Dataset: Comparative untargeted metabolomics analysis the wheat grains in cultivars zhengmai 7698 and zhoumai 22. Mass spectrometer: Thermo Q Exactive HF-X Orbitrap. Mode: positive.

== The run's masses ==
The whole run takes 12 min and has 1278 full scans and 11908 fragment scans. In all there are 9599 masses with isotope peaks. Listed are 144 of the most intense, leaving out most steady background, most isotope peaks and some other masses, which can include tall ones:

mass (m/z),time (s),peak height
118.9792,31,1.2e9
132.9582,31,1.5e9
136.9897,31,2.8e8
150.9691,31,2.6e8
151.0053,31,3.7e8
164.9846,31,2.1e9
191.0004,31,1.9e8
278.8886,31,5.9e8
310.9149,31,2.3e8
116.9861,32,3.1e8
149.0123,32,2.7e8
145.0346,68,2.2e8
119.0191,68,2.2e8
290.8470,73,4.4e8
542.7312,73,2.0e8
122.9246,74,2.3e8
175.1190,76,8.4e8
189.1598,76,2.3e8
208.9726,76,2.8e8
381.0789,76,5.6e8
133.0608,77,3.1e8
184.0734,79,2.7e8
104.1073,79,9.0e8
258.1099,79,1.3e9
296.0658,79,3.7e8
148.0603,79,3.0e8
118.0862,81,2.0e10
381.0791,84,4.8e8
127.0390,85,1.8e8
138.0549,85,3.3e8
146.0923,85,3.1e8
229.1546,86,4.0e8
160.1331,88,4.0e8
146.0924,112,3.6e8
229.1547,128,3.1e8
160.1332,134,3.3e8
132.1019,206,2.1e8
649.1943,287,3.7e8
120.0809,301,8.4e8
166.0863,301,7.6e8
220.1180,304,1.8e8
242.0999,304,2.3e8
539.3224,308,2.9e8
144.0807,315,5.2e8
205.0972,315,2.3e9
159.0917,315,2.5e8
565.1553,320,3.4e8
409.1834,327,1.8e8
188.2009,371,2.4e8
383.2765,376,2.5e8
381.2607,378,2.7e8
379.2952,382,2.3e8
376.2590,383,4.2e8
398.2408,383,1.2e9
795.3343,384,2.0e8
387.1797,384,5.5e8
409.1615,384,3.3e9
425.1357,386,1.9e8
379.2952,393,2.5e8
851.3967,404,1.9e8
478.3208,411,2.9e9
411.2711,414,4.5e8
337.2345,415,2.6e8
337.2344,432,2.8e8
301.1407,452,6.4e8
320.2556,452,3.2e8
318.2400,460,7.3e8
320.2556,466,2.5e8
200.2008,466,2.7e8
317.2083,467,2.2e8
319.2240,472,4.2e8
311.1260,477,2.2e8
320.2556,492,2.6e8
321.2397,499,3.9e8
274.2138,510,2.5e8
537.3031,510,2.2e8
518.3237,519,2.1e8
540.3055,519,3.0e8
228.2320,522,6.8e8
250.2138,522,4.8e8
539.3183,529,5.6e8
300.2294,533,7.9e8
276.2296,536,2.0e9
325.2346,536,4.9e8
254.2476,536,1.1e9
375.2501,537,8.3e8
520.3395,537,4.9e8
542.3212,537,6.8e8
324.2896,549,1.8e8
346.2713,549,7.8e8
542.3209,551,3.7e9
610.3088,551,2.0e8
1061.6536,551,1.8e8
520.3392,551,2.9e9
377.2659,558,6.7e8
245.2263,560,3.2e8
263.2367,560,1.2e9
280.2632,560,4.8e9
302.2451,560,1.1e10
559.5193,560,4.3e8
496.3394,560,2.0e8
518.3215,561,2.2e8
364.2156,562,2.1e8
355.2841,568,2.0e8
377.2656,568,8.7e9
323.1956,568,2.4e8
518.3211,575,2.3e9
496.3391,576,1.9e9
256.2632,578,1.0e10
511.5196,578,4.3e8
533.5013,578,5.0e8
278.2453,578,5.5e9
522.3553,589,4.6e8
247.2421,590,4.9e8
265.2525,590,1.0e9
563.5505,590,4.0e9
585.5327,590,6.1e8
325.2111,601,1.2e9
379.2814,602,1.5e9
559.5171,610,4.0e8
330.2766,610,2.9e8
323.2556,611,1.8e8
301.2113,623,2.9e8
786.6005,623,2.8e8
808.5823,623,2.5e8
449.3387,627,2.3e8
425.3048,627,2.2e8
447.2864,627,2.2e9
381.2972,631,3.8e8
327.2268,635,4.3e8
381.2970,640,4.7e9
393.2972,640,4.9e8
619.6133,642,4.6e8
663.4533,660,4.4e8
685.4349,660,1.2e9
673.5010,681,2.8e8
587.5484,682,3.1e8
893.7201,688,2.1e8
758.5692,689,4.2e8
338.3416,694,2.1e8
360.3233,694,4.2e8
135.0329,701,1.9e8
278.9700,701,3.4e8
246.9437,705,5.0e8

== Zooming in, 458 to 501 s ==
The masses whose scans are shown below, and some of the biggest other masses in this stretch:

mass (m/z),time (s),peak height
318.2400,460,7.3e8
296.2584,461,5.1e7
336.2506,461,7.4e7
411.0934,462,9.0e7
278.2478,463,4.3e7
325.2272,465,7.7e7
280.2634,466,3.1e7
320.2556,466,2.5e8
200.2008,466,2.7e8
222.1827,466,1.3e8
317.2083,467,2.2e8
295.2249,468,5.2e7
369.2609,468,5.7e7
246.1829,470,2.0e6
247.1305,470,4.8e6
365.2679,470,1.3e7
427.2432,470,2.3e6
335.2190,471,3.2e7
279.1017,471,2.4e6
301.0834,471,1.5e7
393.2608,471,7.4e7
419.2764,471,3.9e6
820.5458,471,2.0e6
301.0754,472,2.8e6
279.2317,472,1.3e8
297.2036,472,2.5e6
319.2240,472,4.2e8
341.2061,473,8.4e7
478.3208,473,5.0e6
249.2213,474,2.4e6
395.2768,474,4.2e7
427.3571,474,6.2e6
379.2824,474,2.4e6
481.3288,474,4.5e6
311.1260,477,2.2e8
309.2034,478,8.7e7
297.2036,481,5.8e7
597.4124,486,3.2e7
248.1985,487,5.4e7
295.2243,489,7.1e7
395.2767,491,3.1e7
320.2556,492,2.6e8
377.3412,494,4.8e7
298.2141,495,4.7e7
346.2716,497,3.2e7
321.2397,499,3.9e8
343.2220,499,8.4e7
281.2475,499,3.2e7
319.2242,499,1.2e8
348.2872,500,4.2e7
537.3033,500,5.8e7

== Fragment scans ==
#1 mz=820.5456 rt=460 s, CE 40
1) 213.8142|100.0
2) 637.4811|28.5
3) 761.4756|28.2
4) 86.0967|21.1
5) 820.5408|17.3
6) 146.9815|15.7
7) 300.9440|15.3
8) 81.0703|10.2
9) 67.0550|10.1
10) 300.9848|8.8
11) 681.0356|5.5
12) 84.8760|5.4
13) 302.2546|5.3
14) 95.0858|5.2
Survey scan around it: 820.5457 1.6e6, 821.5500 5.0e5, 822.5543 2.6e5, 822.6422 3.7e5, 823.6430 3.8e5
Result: Ion formula probably C44H80NNaO9P+.

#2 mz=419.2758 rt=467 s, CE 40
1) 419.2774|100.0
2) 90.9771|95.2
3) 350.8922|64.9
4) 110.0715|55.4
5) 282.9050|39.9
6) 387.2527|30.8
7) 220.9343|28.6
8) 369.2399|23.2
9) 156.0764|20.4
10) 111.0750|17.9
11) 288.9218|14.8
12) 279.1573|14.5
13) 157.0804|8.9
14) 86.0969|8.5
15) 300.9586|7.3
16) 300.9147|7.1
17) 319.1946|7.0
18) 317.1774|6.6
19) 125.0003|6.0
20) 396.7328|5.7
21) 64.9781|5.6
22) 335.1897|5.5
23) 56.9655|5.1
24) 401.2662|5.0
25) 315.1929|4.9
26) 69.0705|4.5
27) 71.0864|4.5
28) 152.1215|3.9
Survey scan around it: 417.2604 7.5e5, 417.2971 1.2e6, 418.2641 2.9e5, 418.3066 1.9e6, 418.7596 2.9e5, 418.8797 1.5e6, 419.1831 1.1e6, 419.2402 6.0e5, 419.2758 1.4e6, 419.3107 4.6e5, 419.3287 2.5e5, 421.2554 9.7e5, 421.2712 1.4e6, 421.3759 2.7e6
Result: Low-mass fragments fit 110.0715 C5H8N3+, 86.0969 C5H12N+. Often a marker: 110.0715 (histidine immonium); isomers are possible. The spectrum may be mixed.

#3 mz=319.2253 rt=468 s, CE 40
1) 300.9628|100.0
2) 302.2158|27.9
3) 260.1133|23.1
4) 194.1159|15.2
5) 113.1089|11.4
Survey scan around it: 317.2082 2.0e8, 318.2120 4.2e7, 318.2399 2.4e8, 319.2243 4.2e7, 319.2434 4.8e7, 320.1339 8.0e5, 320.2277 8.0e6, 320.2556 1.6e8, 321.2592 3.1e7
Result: Ion formula probably C18H32NaO3+. A better scan would help confirm this. Some main peaks are unassigned, so the spectrum may be mixed. The spectrum may be mixed.

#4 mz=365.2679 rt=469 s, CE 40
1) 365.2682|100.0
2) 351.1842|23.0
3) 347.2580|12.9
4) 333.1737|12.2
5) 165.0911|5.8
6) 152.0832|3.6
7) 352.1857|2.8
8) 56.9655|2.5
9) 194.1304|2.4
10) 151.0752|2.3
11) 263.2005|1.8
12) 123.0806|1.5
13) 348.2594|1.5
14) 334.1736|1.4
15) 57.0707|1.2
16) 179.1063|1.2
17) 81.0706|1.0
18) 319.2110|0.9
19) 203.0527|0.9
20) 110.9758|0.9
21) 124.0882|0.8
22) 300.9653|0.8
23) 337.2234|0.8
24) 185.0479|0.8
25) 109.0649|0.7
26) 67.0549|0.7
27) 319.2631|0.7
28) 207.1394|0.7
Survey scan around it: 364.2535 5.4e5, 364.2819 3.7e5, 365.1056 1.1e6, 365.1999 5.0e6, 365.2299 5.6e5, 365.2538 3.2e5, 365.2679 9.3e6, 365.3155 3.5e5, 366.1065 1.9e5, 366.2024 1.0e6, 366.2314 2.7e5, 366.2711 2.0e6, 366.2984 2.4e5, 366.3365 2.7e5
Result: Ion formula probably C22H37O4+. This spectrum alone may not be enough to confirm it.

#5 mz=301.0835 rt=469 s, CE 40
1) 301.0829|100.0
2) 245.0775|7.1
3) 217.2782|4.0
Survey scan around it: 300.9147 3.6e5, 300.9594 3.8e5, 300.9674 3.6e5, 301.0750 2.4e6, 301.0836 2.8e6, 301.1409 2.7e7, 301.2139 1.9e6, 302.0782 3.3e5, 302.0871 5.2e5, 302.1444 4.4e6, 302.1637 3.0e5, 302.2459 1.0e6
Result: Ion formula probably C18H14NaO3+. This ion alone may not settle the call. The spectrum may be mixed.

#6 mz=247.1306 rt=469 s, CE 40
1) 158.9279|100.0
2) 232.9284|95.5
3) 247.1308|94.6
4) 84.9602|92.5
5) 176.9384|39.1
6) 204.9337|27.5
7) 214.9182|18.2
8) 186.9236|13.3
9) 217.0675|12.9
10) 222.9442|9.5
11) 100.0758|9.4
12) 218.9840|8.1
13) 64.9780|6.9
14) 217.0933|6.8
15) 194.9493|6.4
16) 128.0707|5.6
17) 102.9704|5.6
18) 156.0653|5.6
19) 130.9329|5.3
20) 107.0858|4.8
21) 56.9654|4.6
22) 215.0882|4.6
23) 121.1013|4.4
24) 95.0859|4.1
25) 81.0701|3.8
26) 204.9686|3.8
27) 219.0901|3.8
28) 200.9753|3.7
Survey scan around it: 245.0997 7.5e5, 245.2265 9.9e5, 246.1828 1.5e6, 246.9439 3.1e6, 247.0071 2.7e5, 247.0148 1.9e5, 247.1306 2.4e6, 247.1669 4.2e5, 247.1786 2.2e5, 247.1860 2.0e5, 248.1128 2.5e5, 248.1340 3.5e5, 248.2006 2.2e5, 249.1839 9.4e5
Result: Low-mass fragments fit 128.0707 C6H10NO2+, 100.0758 C5H10NO+. The spectrum may be mixed.

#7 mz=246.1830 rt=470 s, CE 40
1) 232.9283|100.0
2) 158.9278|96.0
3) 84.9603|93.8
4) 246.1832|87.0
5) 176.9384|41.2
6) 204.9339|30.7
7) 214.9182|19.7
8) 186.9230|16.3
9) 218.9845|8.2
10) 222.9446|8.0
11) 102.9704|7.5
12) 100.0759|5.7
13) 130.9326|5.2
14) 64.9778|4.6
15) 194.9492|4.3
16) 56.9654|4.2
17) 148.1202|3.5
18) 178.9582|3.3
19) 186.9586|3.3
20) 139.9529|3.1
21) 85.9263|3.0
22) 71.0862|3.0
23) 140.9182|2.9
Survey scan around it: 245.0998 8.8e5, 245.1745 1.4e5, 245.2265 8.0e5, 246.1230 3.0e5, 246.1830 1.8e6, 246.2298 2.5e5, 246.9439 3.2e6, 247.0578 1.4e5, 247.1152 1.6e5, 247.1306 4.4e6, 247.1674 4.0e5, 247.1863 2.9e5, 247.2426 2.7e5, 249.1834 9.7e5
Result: Reads as inorganic or metal-containing ion. Estimated probability 0.80.

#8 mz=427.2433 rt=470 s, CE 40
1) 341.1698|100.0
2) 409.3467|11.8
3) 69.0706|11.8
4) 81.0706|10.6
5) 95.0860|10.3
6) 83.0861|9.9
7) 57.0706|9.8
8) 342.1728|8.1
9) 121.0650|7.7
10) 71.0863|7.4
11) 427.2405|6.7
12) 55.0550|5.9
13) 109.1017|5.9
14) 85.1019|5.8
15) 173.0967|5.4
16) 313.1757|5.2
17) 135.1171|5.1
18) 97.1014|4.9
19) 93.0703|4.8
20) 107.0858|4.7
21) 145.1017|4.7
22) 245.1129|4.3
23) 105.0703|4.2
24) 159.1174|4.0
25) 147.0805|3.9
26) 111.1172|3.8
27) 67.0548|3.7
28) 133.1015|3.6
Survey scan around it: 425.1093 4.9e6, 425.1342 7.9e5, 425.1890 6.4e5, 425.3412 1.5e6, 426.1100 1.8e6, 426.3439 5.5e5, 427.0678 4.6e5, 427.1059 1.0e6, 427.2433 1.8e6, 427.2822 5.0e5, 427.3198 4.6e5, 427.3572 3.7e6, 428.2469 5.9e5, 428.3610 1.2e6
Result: Low-mass fragments fit 135.1171 C10H15+, 121.0650 C8H9O+, 109.1017 C8H13+, 95.0860 C7H11+, 85.1019 C6H13+, 83.0861 C6H11+, 81.0706 C6H9+, 71.0863 C5H11+, 69.0706 C5H9+, 57.0706 C4H9+. The spectrum may be mixed.

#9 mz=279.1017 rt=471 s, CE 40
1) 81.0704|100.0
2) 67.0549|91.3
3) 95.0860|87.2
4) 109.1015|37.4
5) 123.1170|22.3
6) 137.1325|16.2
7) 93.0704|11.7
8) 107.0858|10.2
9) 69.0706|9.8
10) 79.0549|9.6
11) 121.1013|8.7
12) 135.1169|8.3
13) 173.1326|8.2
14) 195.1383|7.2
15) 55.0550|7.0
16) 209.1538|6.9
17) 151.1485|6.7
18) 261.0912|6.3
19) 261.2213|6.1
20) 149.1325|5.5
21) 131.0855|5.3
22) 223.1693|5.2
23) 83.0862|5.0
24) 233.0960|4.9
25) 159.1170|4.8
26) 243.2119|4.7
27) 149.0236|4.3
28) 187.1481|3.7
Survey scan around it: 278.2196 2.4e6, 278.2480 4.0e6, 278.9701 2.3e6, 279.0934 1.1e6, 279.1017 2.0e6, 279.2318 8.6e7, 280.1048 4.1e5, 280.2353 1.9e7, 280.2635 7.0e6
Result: Ion formula probably C18H15O3+. Estimated probability 0.76.
Fragment ions:
  m/z 55.0550 C4H7+
  m/z 67.0549 C5H7+
  m/z 79.0549 C6H7+
  m/z 81.0704 C6H9+ (loss of C12H6O3)
  m/z 93.0704 C7H9+ (loss of C11H6O3)
  m/z 131.0855 C10H11+ (loss of C8H4O3)
  m/z 149.0236 C8H5O3+ (loss of C10H10)
  m/z 233.0960 C17H13O+ (loss of CH2O2)
  m/z 261.0912 C18H13O2+ (loss of H2O)

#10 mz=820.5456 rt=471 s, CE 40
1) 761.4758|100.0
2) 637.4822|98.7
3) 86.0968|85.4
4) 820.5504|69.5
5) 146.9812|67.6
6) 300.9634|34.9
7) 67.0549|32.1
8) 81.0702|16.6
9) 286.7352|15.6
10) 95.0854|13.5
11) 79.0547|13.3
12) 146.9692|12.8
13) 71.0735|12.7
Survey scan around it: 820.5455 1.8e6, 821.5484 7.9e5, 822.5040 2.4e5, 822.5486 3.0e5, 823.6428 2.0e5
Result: Ion formula probably C44H80NNaO9P+. Estimated probability 0.66.
Fragment ions:
  m/z 67.0549 C5H7+
  m/z 79.0547 C6H7+
  m/z 81.0702 C6H9+
  m/z 86.0968 C5H12N+
  m/z 95.0854 C7H11+
  m/z 146.9812 C2H5NaO4P+
  m/z 761.4758 C41H71NaO9P+ (loss of C3H9N)
  m/z 820.5504 C44H80NNaO9P+ (precursor)

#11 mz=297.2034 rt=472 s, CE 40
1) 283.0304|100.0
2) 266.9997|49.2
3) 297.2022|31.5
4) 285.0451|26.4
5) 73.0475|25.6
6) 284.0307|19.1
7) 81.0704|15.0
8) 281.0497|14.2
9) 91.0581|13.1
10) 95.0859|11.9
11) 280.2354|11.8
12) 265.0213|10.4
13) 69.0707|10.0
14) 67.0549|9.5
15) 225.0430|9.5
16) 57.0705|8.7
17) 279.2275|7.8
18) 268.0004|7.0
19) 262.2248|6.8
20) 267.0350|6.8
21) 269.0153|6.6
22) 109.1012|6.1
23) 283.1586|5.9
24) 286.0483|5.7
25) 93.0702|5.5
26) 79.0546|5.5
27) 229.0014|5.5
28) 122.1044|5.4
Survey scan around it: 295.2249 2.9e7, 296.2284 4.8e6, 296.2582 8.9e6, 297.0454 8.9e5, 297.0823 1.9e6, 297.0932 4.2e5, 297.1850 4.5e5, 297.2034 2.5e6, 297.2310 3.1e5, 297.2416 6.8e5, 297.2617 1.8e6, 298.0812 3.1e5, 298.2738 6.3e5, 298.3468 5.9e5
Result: C15H30NaO4+; most likely C15H30O4 as [M+Na]+. No structure assigned. Some main peaks are unassigned, so the spectrum may be mixed. The spectrum may be mixed.

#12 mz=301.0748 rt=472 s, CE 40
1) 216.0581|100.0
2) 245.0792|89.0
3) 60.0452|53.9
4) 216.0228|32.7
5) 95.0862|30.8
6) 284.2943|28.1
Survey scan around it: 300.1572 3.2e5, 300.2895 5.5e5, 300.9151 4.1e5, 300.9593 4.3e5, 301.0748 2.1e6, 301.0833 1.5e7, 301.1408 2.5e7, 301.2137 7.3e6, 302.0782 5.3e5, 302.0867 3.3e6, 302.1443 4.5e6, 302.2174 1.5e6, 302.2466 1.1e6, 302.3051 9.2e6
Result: Ion formula probably C18H15NaOP+. This ion alone may not settle the call. The spectrum may be mixed.

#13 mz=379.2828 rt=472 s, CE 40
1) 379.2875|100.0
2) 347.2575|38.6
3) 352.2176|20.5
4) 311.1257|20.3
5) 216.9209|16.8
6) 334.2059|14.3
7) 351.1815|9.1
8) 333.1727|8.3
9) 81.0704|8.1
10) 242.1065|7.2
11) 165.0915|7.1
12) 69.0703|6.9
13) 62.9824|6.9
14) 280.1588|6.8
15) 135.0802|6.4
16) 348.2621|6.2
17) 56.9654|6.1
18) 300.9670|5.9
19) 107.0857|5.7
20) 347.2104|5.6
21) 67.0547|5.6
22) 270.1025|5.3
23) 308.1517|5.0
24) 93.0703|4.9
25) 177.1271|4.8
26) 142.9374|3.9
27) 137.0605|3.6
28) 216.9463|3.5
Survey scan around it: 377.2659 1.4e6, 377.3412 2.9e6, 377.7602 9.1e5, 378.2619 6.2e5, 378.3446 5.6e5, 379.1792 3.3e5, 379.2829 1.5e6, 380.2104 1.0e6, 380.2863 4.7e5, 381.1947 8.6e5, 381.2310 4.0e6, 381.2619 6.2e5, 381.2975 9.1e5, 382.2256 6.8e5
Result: Losses from the precursor: CH4O to 347.2575. Low-mass fragments fit 137.0605 C8H9O2+, 107.0857 C8H11+, 93.0703 C7H9+, 81.0704 C6H9+, 69.0703 C5H9+, 67.0547 C5H7+.

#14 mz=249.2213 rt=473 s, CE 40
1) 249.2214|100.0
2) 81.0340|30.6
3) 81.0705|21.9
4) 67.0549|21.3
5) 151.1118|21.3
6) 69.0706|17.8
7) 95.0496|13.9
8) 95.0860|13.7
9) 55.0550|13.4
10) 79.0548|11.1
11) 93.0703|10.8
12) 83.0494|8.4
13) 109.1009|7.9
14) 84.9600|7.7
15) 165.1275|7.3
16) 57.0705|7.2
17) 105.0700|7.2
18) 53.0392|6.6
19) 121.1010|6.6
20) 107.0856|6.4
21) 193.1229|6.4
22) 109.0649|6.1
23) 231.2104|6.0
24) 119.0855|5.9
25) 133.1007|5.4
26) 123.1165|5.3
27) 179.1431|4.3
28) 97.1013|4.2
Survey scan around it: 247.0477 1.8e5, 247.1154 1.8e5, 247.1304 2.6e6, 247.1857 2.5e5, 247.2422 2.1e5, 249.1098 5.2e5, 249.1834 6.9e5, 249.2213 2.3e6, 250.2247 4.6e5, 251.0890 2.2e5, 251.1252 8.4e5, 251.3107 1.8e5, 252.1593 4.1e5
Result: Composition C17H29O+; not identified further. Estimated probability 1.00.
Fragment ions:
  m/z 53.0392 C4H5+ (loss of C13H24O)
  m/z 55.0550 C4H7+ (loss of C13H22O)
  m/z 57.0705 C4H9+ (loss of C13H20O)
  m/z 67.0549 C5H7+ (loss of C12H22O)
  m/z 69.0706 C5H9+ (loss of C12H20O)
  m/z 79.0548 C6H7+ (loss of C11H22O)
  m/z 81.0340 C5H5O+ (loss of C12H24)
  m/z 81.0705 C6H9+ (loss of C11H20O)
  m/z 83.0494 C5H7O+ (loss of C12H22)
  m/z 93.0703 C7H9+ (loss of C10H20O)
  m/z 95.0496 C6H7O+ (loss of C11H22)
  m/z 95.0860 C7H11+ (loss of C10H18O)
  m/z 97.1013 C7H13+ (loss of C10H16O)
  m/z 105.0700 C8H9+ (loss of C9H20O)
  m/z 107.0856 C8H11+ (loss of C9H18O)
  m/z 109.0649 C7H9O+ (loss of C10H20)
  m/z 109.1009 C8H13+ (loss of C9H16O)
  m/z 119.0855 C9H11+ (loss of C8H18O)
  m/z 121.1010 C9H13+ (loss of C8H16O)
  m/z 123.1165 C9H15+ (loss of C8H14O)
  m/z 133.1007 C10H13+ (loss of C7H16O)
  m/z 151.1118 C10H15O+ (loss of C7H14)
  m/z 165.1275 C11H17O+ (loss of C6H12)
  m/z 179.1431 C12H19O+ (loss of C5H10)
  m/z 249.2214 C17H29O+ (precursor)

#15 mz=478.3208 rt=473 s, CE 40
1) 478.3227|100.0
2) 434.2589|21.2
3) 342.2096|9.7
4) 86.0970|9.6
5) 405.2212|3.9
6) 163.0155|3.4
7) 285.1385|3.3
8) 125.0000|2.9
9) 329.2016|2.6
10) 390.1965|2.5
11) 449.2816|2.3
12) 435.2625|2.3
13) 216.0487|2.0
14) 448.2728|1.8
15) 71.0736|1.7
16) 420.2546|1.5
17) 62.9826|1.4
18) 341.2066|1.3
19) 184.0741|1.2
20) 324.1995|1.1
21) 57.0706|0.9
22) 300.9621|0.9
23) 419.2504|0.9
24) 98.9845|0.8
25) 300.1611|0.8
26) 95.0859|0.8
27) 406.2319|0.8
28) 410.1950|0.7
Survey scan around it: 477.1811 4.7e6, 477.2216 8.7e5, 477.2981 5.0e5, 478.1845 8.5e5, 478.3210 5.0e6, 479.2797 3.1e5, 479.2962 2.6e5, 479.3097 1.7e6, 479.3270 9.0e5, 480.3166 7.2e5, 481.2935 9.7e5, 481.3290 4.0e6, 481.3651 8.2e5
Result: [M+H]+ of C33H39N3; best candidate, uncertain: CCN=C1C=CC(=C(c2ccc(N(CC)CC)cc2)c2ccc(N(CC)CC)cc2)c2ccccc21. Estimated probability 0.67.
Structure candidates for C33H39N3 [M+H]+, most likely first:
  CCN=C1C=CC(=C(c2ccc(N(CC)CC)cc2)c2ccc(N(CC)CC)cc2)c2ccccc21 (0.67)
  other (0.33)
Fragment ions:
  m/z 57.0706 C4H9+
  m/z 86.0970 C5H12N+
  m/z 285.1385 C20H17N2+ (loss of C13H23N)
  m/z 329.2016 C23H25N2+ (loss of C10H15N)
  m/z 342.2096 C24H26N2+•
  m/z 419.2504 C30H31N2+ (loss of C3H9N)
  m/z 434.2589 C30H32N3+ (loss of C3H8)
  m/z 478.3227 C33H40N3+ (precursor)

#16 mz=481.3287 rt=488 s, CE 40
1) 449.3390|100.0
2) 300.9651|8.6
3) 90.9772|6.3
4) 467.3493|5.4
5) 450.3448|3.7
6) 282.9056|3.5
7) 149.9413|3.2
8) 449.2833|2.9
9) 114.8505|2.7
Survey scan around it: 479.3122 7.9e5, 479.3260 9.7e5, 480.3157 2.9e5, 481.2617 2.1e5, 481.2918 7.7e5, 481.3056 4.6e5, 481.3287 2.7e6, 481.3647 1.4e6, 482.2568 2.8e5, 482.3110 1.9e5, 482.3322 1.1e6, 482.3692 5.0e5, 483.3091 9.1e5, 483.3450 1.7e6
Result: Candidate ion formulas, none certain: C24H50O7P+ 0.32. The spectrum may be mixed.

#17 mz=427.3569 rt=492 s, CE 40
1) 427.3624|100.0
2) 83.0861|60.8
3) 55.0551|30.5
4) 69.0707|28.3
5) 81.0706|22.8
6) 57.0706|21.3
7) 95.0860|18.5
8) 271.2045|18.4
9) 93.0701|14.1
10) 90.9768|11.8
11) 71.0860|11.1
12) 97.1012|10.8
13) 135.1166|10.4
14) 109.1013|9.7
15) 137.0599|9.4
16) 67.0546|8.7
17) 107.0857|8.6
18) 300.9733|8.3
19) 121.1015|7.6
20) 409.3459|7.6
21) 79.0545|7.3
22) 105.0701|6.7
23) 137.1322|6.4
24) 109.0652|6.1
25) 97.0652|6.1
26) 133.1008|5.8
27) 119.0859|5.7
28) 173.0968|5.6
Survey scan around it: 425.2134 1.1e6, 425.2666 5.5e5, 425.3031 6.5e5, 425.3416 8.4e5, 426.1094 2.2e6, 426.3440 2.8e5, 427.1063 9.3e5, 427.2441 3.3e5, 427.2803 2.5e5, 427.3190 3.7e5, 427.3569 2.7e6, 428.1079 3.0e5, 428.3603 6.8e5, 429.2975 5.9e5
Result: Low-mass fragments fit 121.1015 C9H13+, 119.0859 C9H11+, 109.1013 C8H13+, 109.0652 C7H9O+, 107.0857 C8H11+, 105.0701 C8H9+, 97.1012 C7H13+, 97.0652 C6H9O+, 95.0860 C7H11+, 93.0701 C7H9+, 83.0861 C6H11+, 81.0706 C6H9+, 79.0545 C6H7+, 71.0860 C5H11+, 69.0707 C5H9+, 67.0546 C5H7+, 57.0706 C4H9+.

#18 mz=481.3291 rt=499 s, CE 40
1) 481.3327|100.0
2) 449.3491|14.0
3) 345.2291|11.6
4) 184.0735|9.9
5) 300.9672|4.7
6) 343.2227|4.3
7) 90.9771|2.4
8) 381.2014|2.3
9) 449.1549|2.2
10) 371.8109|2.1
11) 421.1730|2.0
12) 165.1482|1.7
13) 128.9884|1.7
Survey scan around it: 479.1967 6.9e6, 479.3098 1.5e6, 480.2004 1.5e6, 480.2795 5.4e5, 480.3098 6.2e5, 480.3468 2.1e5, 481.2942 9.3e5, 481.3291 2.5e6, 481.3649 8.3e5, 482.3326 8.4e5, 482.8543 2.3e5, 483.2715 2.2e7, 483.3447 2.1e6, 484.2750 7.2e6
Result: Candidate ion formulas, none certain: C24H50O7P+ 0.47.

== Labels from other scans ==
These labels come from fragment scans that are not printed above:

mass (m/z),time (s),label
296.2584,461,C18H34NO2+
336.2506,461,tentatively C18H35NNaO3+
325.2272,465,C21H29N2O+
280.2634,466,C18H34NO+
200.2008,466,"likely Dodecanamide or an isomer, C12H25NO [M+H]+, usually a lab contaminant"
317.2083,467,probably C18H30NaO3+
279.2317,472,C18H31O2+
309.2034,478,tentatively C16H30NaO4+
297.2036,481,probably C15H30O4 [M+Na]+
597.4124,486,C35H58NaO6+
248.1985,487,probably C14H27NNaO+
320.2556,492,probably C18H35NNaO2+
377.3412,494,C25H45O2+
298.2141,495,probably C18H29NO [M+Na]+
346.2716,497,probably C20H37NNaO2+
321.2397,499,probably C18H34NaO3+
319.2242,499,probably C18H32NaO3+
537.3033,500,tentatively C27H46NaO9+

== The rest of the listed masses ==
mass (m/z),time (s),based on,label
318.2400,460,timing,probably [M+Na]+ of the molecule that gives 296.2584 (C18H33NO2)
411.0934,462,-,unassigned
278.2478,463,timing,probably [M+H-H2O]+ of the molecule that gives 296.2584 (C18H33NO2)
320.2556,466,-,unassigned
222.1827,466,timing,"probably [M+Na]+ of the molecule that gives 200.2008 (likely Dodecanamide or an isomer), usually a lab contaminant"
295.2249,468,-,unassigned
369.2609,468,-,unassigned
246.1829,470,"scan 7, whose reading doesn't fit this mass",unassigned
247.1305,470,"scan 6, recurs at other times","unassigned (perhaps background, or a peak's tail)"
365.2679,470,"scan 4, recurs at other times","tentatively C22H37O4+ (perhaps background, or a peak's tail)"
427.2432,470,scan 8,unassigned
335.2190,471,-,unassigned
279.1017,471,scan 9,tentatively C18H15O3+
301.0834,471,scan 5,tentatively C18H14NaO3+ (the spectrum may be mixed)
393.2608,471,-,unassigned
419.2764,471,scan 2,unassigned
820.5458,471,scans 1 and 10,tentatively C44H80NNaO9P+
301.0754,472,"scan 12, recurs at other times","tentatively C18H15NaOP+ (the spectrum may be mixed) (perhaps background, or a peak's tail)"
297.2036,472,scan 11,probably C15H30O4 [M+Na]+ (the spectrum may be mixed)
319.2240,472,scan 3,tentatively C18H32NaO3+ (the spectrum may be mixed)
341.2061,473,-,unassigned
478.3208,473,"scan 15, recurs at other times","tentatively CCN=C1C=CC(=C(c2ccc(N(CC)CC)cc2)c2ccc(N(CC)CC)cc2)c2ccccc21, C33H39N3 [M+H]+, usually a lab contaminant (perhaps background, or a peak's tail)"
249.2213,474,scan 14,C17H29O+
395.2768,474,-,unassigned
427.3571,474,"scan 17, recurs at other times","unassigned (perhaps background, or a peak's tail)"
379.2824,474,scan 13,unassigned
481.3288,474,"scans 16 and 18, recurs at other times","unassigned (perhaps background, or a peak's tail)"
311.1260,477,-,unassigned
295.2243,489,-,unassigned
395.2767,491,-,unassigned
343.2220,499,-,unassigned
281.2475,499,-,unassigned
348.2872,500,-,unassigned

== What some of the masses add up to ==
- At 461 s, 3 masses probably come from one molecule, C18H33NO2: 296.2584 [M+H]+, 318.2400 [M+Na]+ and 278.2478 [M+H-H2O]+.
- At 466 s, 2 masses probably come from one molecule, likely Dodecanamide or an isomer (C12H25NO), usually a lab contaminant: 200.2008 [M+H]+ and 222.1827 [M+Na]+.